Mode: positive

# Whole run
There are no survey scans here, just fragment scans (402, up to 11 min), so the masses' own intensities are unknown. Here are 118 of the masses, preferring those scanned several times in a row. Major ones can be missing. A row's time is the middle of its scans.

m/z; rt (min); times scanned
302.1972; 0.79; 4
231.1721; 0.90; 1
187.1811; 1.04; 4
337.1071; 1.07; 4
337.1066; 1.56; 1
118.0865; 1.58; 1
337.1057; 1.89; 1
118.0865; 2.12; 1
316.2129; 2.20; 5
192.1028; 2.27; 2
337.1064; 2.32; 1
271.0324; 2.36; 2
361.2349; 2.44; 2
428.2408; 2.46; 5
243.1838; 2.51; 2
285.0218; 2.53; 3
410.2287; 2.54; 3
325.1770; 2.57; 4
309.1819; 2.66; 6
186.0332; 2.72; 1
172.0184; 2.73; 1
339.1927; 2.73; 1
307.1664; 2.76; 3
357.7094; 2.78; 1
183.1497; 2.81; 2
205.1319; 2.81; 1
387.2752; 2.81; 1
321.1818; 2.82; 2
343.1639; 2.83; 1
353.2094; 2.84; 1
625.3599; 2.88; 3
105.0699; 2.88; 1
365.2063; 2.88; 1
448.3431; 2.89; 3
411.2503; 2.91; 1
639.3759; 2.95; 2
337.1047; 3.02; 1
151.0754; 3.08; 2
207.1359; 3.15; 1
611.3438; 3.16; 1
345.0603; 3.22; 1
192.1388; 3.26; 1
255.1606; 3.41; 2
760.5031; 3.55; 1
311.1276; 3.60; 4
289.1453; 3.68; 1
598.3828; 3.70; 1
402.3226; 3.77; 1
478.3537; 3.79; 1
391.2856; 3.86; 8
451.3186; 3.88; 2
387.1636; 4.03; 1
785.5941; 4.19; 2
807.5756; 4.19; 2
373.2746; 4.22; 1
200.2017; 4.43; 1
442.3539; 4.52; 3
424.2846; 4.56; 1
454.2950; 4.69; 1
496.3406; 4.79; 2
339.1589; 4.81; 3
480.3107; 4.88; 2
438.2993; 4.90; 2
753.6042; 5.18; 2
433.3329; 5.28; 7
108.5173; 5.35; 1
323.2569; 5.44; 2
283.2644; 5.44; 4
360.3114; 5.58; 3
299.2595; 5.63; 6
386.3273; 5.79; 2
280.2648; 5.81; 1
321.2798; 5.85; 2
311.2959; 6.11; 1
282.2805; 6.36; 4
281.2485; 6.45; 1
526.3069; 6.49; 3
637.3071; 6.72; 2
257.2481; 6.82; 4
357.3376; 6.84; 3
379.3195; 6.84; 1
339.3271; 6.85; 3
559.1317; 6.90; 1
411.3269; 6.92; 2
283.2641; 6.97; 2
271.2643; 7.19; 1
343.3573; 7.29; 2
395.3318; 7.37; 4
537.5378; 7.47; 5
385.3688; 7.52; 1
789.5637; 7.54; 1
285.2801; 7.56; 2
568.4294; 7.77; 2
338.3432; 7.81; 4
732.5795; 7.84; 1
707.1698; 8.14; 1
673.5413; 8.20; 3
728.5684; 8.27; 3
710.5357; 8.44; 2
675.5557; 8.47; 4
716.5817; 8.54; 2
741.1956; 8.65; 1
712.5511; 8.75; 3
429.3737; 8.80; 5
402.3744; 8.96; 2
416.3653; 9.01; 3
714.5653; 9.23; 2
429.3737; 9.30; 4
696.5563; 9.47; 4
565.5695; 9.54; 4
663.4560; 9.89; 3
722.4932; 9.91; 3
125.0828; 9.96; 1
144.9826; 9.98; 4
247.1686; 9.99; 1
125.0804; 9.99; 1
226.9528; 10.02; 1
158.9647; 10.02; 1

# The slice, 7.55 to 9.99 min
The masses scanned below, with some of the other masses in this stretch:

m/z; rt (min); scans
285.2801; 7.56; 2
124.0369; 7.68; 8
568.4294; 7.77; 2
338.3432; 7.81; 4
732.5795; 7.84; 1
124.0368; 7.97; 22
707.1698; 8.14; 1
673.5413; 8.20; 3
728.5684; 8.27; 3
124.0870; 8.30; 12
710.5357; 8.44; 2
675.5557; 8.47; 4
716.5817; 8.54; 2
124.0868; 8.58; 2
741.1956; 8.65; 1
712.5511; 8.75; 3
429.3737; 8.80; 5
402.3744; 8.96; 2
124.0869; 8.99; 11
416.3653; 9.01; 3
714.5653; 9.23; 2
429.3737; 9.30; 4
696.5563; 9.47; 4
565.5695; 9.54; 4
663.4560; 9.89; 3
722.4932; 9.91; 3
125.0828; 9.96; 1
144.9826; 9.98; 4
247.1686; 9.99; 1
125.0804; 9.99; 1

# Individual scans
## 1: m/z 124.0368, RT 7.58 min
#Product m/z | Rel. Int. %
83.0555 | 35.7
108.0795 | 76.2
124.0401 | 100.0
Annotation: Best ion formula, uncertain: C4H7NNaO2+. This scan alone may not settle the call.

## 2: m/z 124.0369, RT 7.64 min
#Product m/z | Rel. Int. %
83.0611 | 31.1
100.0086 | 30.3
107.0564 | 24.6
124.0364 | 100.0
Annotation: Best ion formula, uncertain: C4H7NNaO2+. This scan alone may not settle the call.

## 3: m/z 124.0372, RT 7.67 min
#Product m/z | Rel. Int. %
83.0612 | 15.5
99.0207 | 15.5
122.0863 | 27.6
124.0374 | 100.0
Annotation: Best ion formula, uncertain: C4H7NNaO2+. This scan alone may not settle the call.

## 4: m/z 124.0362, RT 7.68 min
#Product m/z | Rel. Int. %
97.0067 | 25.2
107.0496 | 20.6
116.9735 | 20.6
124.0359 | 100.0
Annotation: Best ion formula, uncertain: C4H7NNaO2+. This scan alone may not settle the call.

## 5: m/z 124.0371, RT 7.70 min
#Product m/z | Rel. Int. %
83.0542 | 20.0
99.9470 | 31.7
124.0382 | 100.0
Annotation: Best ion formula, uncertain: C4H7NNaO2+. This scan alone may not settle the call.

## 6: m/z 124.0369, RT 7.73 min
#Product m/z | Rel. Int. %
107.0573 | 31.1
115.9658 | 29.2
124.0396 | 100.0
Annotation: Best ion formula, uncertain: C4H7NNaO2+. This scan alone may not settle the call.

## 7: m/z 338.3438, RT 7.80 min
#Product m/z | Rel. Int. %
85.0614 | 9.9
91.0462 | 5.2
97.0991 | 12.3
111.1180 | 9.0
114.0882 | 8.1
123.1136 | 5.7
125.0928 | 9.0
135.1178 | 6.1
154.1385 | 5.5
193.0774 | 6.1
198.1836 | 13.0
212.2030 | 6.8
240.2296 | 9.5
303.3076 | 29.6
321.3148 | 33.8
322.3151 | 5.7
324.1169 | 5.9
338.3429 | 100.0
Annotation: Best ion formula, uncertain: C22H44NO+. This scan alone may not settle the call.

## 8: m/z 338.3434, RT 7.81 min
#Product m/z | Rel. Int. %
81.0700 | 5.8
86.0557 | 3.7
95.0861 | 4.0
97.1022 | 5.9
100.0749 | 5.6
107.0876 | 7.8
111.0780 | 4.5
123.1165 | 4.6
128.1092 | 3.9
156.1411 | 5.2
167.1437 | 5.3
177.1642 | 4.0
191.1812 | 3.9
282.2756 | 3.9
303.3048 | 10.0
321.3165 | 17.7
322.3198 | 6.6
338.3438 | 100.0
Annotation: Probably FA 22:1 amide, C22H43NO, as [M+H]+. (p = 0.88).
Peaks:
- 81.0700 C6H9+
- 95.0861 C7H11+
- 97.1022 C7H13+
- 100.0749 C5H10NO+
- 123.1165 C9H15+
- 167.1437 C11H19O+ loss of C11H25N
- 177.1642 C13H21+
- 303.3048 C22H39+ loss of H2O + NH3
- 321.3165 C22H41O+ loss of NH3
- 338.3438 precursor

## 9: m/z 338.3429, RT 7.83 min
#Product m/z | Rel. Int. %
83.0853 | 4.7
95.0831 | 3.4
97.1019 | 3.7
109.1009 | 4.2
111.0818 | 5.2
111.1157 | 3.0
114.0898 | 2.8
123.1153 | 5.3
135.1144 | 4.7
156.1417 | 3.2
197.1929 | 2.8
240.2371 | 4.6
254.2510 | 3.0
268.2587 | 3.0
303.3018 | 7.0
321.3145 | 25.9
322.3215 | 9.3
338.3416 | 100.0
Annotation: Probably FA 22:1 amide, C22H43NO, as [M+H]+. (p = 0.88).
Peaks:
- 83.0853 C6H11+
- 97.1019 C7H13+
- 109.1009 C8H13+
- 111.1157 C8H15+
- 321.3145 C22H41O+ loss of NH3
- 338.3416 precursor

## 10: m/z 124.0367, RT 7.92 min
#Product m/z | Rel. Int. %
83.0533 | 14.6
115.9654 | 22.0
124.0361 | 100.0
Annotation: Best ion formula, uncertain: C4H7NNaO2+. This scan alone may not settle the call.

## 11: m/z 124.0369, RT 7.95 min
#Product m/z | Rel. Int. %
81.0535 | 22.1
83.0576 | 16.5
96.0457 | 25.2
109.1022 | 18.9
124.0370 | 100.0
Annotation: Best ion formula, uncertain: C4H7NNaO2+. This scan alone may not settle the call.

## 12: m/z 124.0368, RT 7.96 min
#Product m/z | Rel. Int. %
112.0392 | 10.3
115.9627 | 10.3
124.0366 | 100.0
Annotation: Best ion formula, uncertain: C4H7NNaO2+. This scan alone may not settle the call.

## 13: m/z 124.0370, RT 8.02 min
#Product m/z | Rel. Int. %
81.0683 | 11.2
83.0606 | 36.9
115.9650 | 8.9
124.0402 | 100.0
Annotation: Best ion formula, uncertain: C4H7NNaO2+. This scan alone may not settle the call.

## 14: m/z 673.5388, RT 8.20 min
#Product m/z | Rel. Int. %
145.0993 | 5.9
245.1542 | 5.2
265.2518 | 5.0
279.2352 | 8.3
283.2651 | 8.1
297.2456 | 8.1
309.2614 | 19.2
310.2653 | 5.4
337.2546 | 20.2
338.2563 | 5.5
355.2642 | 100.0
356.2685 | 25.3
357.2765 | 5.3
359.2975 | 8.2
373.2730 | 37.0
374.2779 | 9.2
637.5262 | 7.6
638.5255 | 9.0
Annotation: Likely formula C42H72O6 ([M+H]+, ion C42H73O6+). (p = 0.92). Class: Steroids and steroid derivatives.
Peaks:
- 245.1542 C16H21O2+
- 265.2518 C18H33O+
- 355.2642 C24H35O2+
- 357.2765 C24H37O2+
- 373.2730 C24H37O3+
Structure candidates for C42H72O6 [M+H]+, most likely first:
- 0.09 CCCCCCC(O)CCCCCCCCCCC(=O)OC1CCC2(C)C(CCC3C2CC(=O)C2(C)C(C(C)CCC(=O)O)CCC32)C1 (in silico)
- 0.07 CCCCCCCCC=CCCCCCCCC(=O)OC1CCC2(C)C(C1)CC(O)C1C2CC(O)C2(C)C(C(C)CCC(=O)O)CCC12
- 0.84 not listed

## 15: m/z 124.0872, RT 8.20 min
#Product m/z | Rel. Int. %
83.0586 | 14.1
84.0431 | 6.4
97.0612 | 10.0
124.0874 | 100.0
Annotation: Composition C6H10N3+; not identified further. This scan alone may not settle the call.

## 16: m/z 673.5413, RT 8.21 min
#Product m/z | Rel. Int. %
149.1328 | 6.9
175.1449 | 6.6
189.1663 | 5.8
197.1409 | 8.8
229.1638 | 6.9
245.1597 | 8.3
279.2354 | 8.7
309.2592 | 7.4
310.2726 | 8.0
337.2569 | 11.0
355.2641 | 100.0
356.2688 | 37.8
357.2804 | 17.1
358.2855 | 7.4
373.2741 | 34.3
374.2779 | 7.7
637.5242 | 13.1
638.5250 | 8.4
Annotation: Tentatively CCCCCCCCC=CCCCCCCCC(=O)OC1CCC2(C)C(C1)CC(O)C1C2CC(O)C2(C)C(C(C)CCC(=O)O)CCC12 or a related isomer (C42H72O6, [M+H]+). (p = 0.58). Class: Steroids and steroid derivatives.
Peaks:
- 149.1328 C11H17+
- 309.2592 C23H33+
- 337.2569 C17H37O6+
- 355.2641 C24H35O2+
- 357.2804 C24H37O2+
- 373.2741 C24H37O3+

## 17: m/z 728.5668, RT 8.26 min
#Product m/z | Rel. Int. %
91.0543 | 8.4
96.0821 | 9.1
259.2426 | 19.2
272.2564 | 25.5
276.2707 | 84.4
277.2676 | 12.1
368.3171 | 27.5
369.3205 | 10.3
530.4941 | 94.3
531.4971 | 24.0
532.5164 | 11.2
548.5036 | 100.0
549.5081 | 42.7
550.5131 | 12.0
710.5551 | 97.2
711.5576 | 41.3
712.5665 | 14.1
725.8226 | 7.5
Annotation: Lipid HexCer 35:2;O3 (C41H77NO9, [M+H]+); chains and positions are not fixed. (p = 0.92).
Peaks:
- 91.0543 C7H7+
- 259.2426 C19H31+
- 272.2564 C16H34NO2+
- 368.3171 C22H42NO3+
- 530.4941 C35H64NO2+ loss of C6H14O7
- 548.5036 C35H66NO3+ loss of C6H12O6
- 710.5551 C41H76NO8+ loss of H2O

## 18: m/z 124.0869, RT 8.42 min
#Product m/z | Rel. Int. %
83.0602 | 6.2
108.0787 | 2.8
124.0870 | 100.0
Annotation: Composition C6H10N3+; not identified further. This scan alone may not settle the call. (p = 0.98).
Peaks:
- 83.0602 C4H7N2+ loss of C2H3N
- 124.0870 precursor

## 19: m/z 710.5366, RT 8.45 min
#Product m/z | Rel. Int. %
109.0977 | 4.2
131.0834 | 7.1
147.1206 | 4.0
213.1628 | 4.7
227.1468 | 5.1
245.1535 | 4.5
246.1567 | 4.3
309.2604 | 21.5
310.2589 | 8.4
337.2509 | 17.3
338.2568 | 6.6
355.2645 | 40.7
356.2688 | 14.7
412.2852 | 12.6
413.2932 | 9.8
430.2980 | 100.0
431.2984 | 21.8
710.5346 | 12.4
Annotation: Composition C44H72NO6+; not identified further. This scan alone may not settle the call.

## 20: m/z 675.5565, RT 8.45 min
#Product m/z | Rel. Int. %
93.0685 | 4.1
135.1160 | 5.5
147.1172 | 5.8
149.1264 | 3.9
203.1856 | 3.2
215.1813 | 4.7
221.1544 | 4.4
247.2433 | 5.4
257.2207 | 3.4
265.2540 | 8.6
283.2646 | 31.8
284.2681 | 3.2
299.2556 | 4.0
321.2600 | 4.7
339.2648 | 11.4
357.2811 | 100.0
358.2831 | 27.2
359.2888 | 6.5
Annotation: Low-mass fragments fit 147.1172 C11H15+, 135.1160 C10H15+. No confident formula. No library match.

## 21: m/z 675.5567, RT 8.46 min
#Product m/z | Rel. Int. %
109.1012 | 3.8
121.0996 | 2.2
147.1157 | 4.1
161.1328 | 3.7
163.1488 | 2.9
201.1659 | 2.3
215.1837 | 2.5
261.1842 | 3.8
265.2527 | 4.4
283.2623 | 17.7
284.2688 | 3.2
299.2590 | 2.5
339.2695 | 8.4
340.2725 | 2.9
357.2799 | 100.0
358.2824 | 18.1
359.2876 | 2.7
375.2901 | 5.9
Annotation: Likely formula C42H74O6 ([M+H]+, ion C42H75O6+). (p = 0.88). Class: Steroids and steroid derivatives.
Peaks:
- 147.1157 C11H15+
- 265.2527 C18H33O+
- 283.2623 C18H35O2+
- 339.2695 C24H35O+
- 357.2799 C24H37O2+
- 375.2901 C24H39O3+
Structure candidates for C42H74O6 [M+H]+, most likely first:
- 0.08 CCCCCCC(O)CCCCCCCCCCC(=O)OC1CCC2(C)C(CCC3C2CC(O)C2(C)C(C(C)CCC(=O)O)CCC32)C1 (in silico)
- 0.06 CCCCCCC(O)CCCCCCCCCCC(=O)OC1CCC2(C)C(C1)CC(O)C1C2CCC2(C)C(C(C)CCC(=O)O)CCC12 (in silico)
- 0.86 not listed

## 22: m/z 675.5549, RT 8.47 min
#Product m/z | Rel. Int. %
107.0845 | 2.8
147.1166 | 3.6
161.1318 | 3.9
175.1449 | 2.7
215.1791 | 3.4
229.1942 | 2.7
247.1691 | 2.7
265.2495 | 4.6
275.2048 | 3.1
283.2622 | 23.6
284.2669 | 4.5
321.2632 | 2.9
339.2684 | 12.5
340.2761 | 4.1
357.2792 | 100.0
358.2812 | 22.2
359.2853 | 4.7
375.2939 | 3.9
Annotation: Likely formula C42H74O6 ([M+H]+, ion C42H75O6+). (p = 0.88). Class: Steroids and steroid derivatives.
Peaks:
- 283.2622 C18H35O2+
- 339.2684 C24H35O+
- 357.2792 C24H37O2+
Structure candidates for C42H74O6 [M+H]+, most likely first:
- 0.08 CCCCCCC(O)CCCCCCCCCCC(=O)OC1CCC2(C)C(CCC3C2CC(O)C2(C)C(C(C)CCC(=O)O)CCC32)C1 (in silico)
- 0.06 CCCCCCC(O)CCCCCCCCCCC(=O)OC1CCC2(C)C(C1)CC(O)C1C2CCC2(C)C(C(C)CCC(=O)O)CCC12 (in silico)
- 0.86 not listed

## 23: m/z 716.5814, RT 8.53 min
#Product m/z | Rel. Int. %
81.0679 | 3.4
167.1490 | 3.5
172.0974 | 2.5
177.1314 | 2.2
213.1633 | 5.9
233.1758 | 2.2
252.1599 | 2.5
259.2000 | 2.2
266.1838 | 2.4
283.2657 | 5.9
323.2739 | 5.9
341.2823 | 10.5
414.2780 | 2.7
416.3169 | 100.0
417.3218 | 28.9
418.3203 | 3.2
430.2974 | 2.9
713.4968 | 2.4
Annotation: Likely formula C44H77NO6 ([M+H]+, ion C44H78NO6+). (p = 0.87). Class: Steroids and steroid derivatives.
Peaks:
- 213.1633 C16H21+
- 323.2739 C24H35+
- 341.2823 C24H37O+
- 416.3169 C26H42NO3+
Structure candidates for C44H77NO6 [M+H]+, most likely first:
- 0.17 CCCCCCC(O)CCCCCCCCCCC(=O)OC1CCC2(C)C(CCC3C2CCC2(C)C(C(C)CCC(=O)NCC(=O)O)CCC32)C1 (in silico)
- 0.83 not listed

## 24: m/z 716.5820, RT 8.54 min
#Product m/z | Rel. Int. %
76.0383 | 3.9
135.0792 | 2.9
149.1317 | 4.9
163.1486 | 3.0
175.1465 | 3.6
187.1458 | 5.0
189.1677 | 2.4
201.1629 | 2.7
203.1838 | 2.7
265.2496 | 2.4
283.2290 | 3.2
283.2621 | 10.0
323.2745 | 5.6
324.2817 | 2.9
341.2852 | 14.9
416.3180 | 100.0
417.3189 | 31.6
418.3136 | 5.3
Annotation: Likely formula C44H77NO6 ([M+H]+, ion C44H78NO6+). (p = 0.86). Class: Steroids and steroid derivatives.
Peaks:
- 149.1317 C11H17+
- 283.2621 C18H35O2+
- 323.2745 C24H35+
- 341.2852 C24H37O+
- 416.3180 C26H42NO3+
- 418.3136 C22H44NO6+
Structure candidates for C44H77NO6 [M+H]+, most likely first:
- 0.17 CCCCCCC(O)CCCCCCCCCCC(=O)OC1CCC2(C)C(CCC3C2CCC2(C)C(C(C)CCC(=O)NCC(=O)O)CCC32)C1 (in silico)
- 0.83 not listed

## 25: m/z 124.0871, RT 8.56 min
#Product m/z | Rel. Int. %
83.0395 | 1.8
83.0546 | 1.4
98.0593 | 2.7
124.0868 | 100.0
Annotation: Best ion formula, uncertain: C6H10N3+.

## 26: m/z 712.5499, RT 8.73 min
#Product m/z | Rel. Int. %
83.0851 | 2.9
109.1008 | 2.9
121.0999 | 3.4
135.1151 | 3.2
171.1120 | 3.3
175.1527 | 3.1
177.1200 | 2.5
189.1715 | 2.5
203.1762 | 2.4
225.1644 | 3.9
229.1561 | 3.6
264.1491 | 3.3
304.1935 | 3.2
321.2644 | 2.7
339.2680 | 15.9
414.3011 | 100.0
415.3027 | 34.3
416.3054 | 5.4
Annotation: Likely formula C44H73NO6 ([M+H]+, ion C44H74NO6+). (p = 0.93). Class: Steroids and steroid derivatives.
Peaks:
- 339.2680 C24H35O+
- 414.3011 C26H40NO3+
Structure candidates for C44H73NO6 [M+H]+, most likely first:
- 0.48 CCCCCC=CCC=CCCCCCCCC(=O)OC1CCC2(C)C(CCC3C2CC(O)C2(C)C(C(C)CCC(=O)NCC(=O)O)CCC32)C1
- 0.52 not listed

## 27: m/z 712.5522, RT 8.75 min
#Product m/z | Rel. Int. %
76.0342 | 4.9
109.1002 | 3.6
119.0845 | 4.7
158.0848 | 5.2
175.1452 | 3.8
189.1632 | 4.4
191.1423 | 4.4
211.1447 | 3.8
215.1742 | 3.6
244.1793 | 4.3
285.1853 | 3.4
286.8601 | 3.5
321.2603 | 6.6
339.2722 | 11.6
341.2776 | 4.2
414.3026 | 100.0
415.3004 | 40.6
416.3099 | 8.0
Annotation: Best ion formula, uncertain: C44H74NO6+. This scan alone may not settle the call. (p = 0.79).
Peaks:
- 119.0845 C9H11+
- 189.1632 C14H21+
- 191.1423 C13H19O+
- 414.3026 C26H40NO3+

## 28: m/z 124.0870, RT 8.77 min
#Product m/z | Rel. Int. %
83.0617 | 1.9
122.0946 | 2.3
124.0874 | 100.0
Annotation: Composition C6H10N3+; not identified further. This scan alone may not settle the call.

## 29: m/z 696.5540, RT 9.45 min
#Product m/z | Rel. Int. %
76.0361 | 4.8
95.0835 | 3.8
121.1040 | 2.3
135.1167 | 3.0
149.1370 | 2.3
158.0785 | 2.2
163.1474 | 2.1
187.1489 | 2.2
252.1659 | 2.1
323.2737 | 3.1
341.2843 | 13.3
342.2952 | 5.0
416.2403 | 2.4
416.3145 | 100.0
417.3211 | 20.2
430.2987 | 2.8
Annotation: Tentatively CCCCCC=CCC=CCCCCCCCC(=O)OC1CCC2(C)C(CCC3C2CCC2(C)C(C(C)CCC(=O)NCC(=O)O)CCC32)C1 or a related isomer (C44H73NO5, [M+H]+). (p = 0.68).
Peaks:
- 341.2843 C24H37O+
- 416.3145 C26H42NO3+
- 417.3211 C26H43NO3+•

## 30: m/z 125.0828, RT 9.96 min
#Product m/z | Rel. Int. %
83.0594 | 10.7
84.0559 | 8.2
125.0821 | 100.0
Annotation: Composition C5H9N4+; not identified further. (p = 0.96).
Peaks:
- 83.0594 C4H7N2+ loss of CH2N2
- 84.0559 C3H6N3+ loss of C2H3N
- 125.0821 precursor

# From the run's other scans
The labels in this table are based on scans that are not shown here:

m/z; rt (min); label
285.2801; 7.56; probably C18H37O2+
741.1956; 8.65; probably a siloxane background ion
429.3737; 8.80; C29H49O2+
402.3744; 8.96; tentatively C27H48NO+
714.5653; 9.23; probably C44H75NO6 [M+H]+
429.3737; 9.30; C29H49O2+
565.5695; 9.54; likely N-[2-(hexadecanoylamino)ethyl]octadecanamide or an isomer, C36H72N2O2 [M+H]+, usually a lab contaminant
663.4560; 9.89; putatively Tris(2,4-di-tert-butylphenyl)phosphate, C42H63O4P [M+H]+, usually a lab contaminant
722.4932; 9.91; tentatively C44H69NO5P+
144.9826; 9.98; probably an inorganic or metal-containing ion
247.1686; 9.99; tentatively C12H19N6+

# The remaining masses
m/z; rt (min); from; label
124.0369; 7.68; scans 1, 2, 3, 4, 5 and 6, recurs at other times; tentatively C4H7NNaO2+ (perhaps background, or a peak's tail)
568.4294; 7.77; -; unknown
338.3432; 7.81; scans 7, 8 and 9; likely FA 22:1 amide, C22H43NO [M+H]+, usually a lab contaminant
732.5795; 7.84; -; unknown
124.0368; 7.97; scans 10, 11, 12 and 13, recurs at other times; tentatively C4H7NNaO2+ (perhaps background, or a peak's tail)
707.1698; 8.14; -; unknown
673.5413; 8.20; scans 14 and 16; tentatively CCCCCCCCC=CCCCCCCCC(=O)OC1CCC2(C)C(C1)CC(O)C1C2CC(O)C2(C)C(C(C)CCC(=O)O)CCC12 or an isomer, C42H72O6 [M+H]+
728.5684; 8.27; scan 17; HexCer 35:2;O3, C41H77NO9 [M+H]+
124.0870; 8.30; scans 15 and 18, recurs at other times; probably C6H10N3+ (perhaps background, or a peak's tail)
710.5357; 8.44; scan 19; probably C44H72NO6+
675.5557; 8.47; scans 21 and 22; probably C42H74O6 [M+H]+
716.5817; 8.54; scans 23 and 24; probably C44H77NO6 [M+H]+
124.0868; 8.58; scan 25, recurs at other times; tentatively C6H10N3+ (perhaps background, or a peak's tail)
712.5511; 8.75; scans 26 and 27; probably C44H73NO6 [M+H]+
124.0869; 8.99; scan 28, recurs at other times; probably C6H10N3+ (perhaps background, or a peak's tail)
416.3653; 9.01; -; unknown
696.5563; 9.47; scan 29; tentatively CCCCCC=CCC=CCCCCCCCC(=O)OC1CCC2(C)C(CCC3C2CCC2(C)C(C(C)CCC(=O)NCC(=O)O)CCC32)C1 or an isomer, C44H73NO5 [M+H]+
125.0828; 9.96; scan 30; C5H9N4+
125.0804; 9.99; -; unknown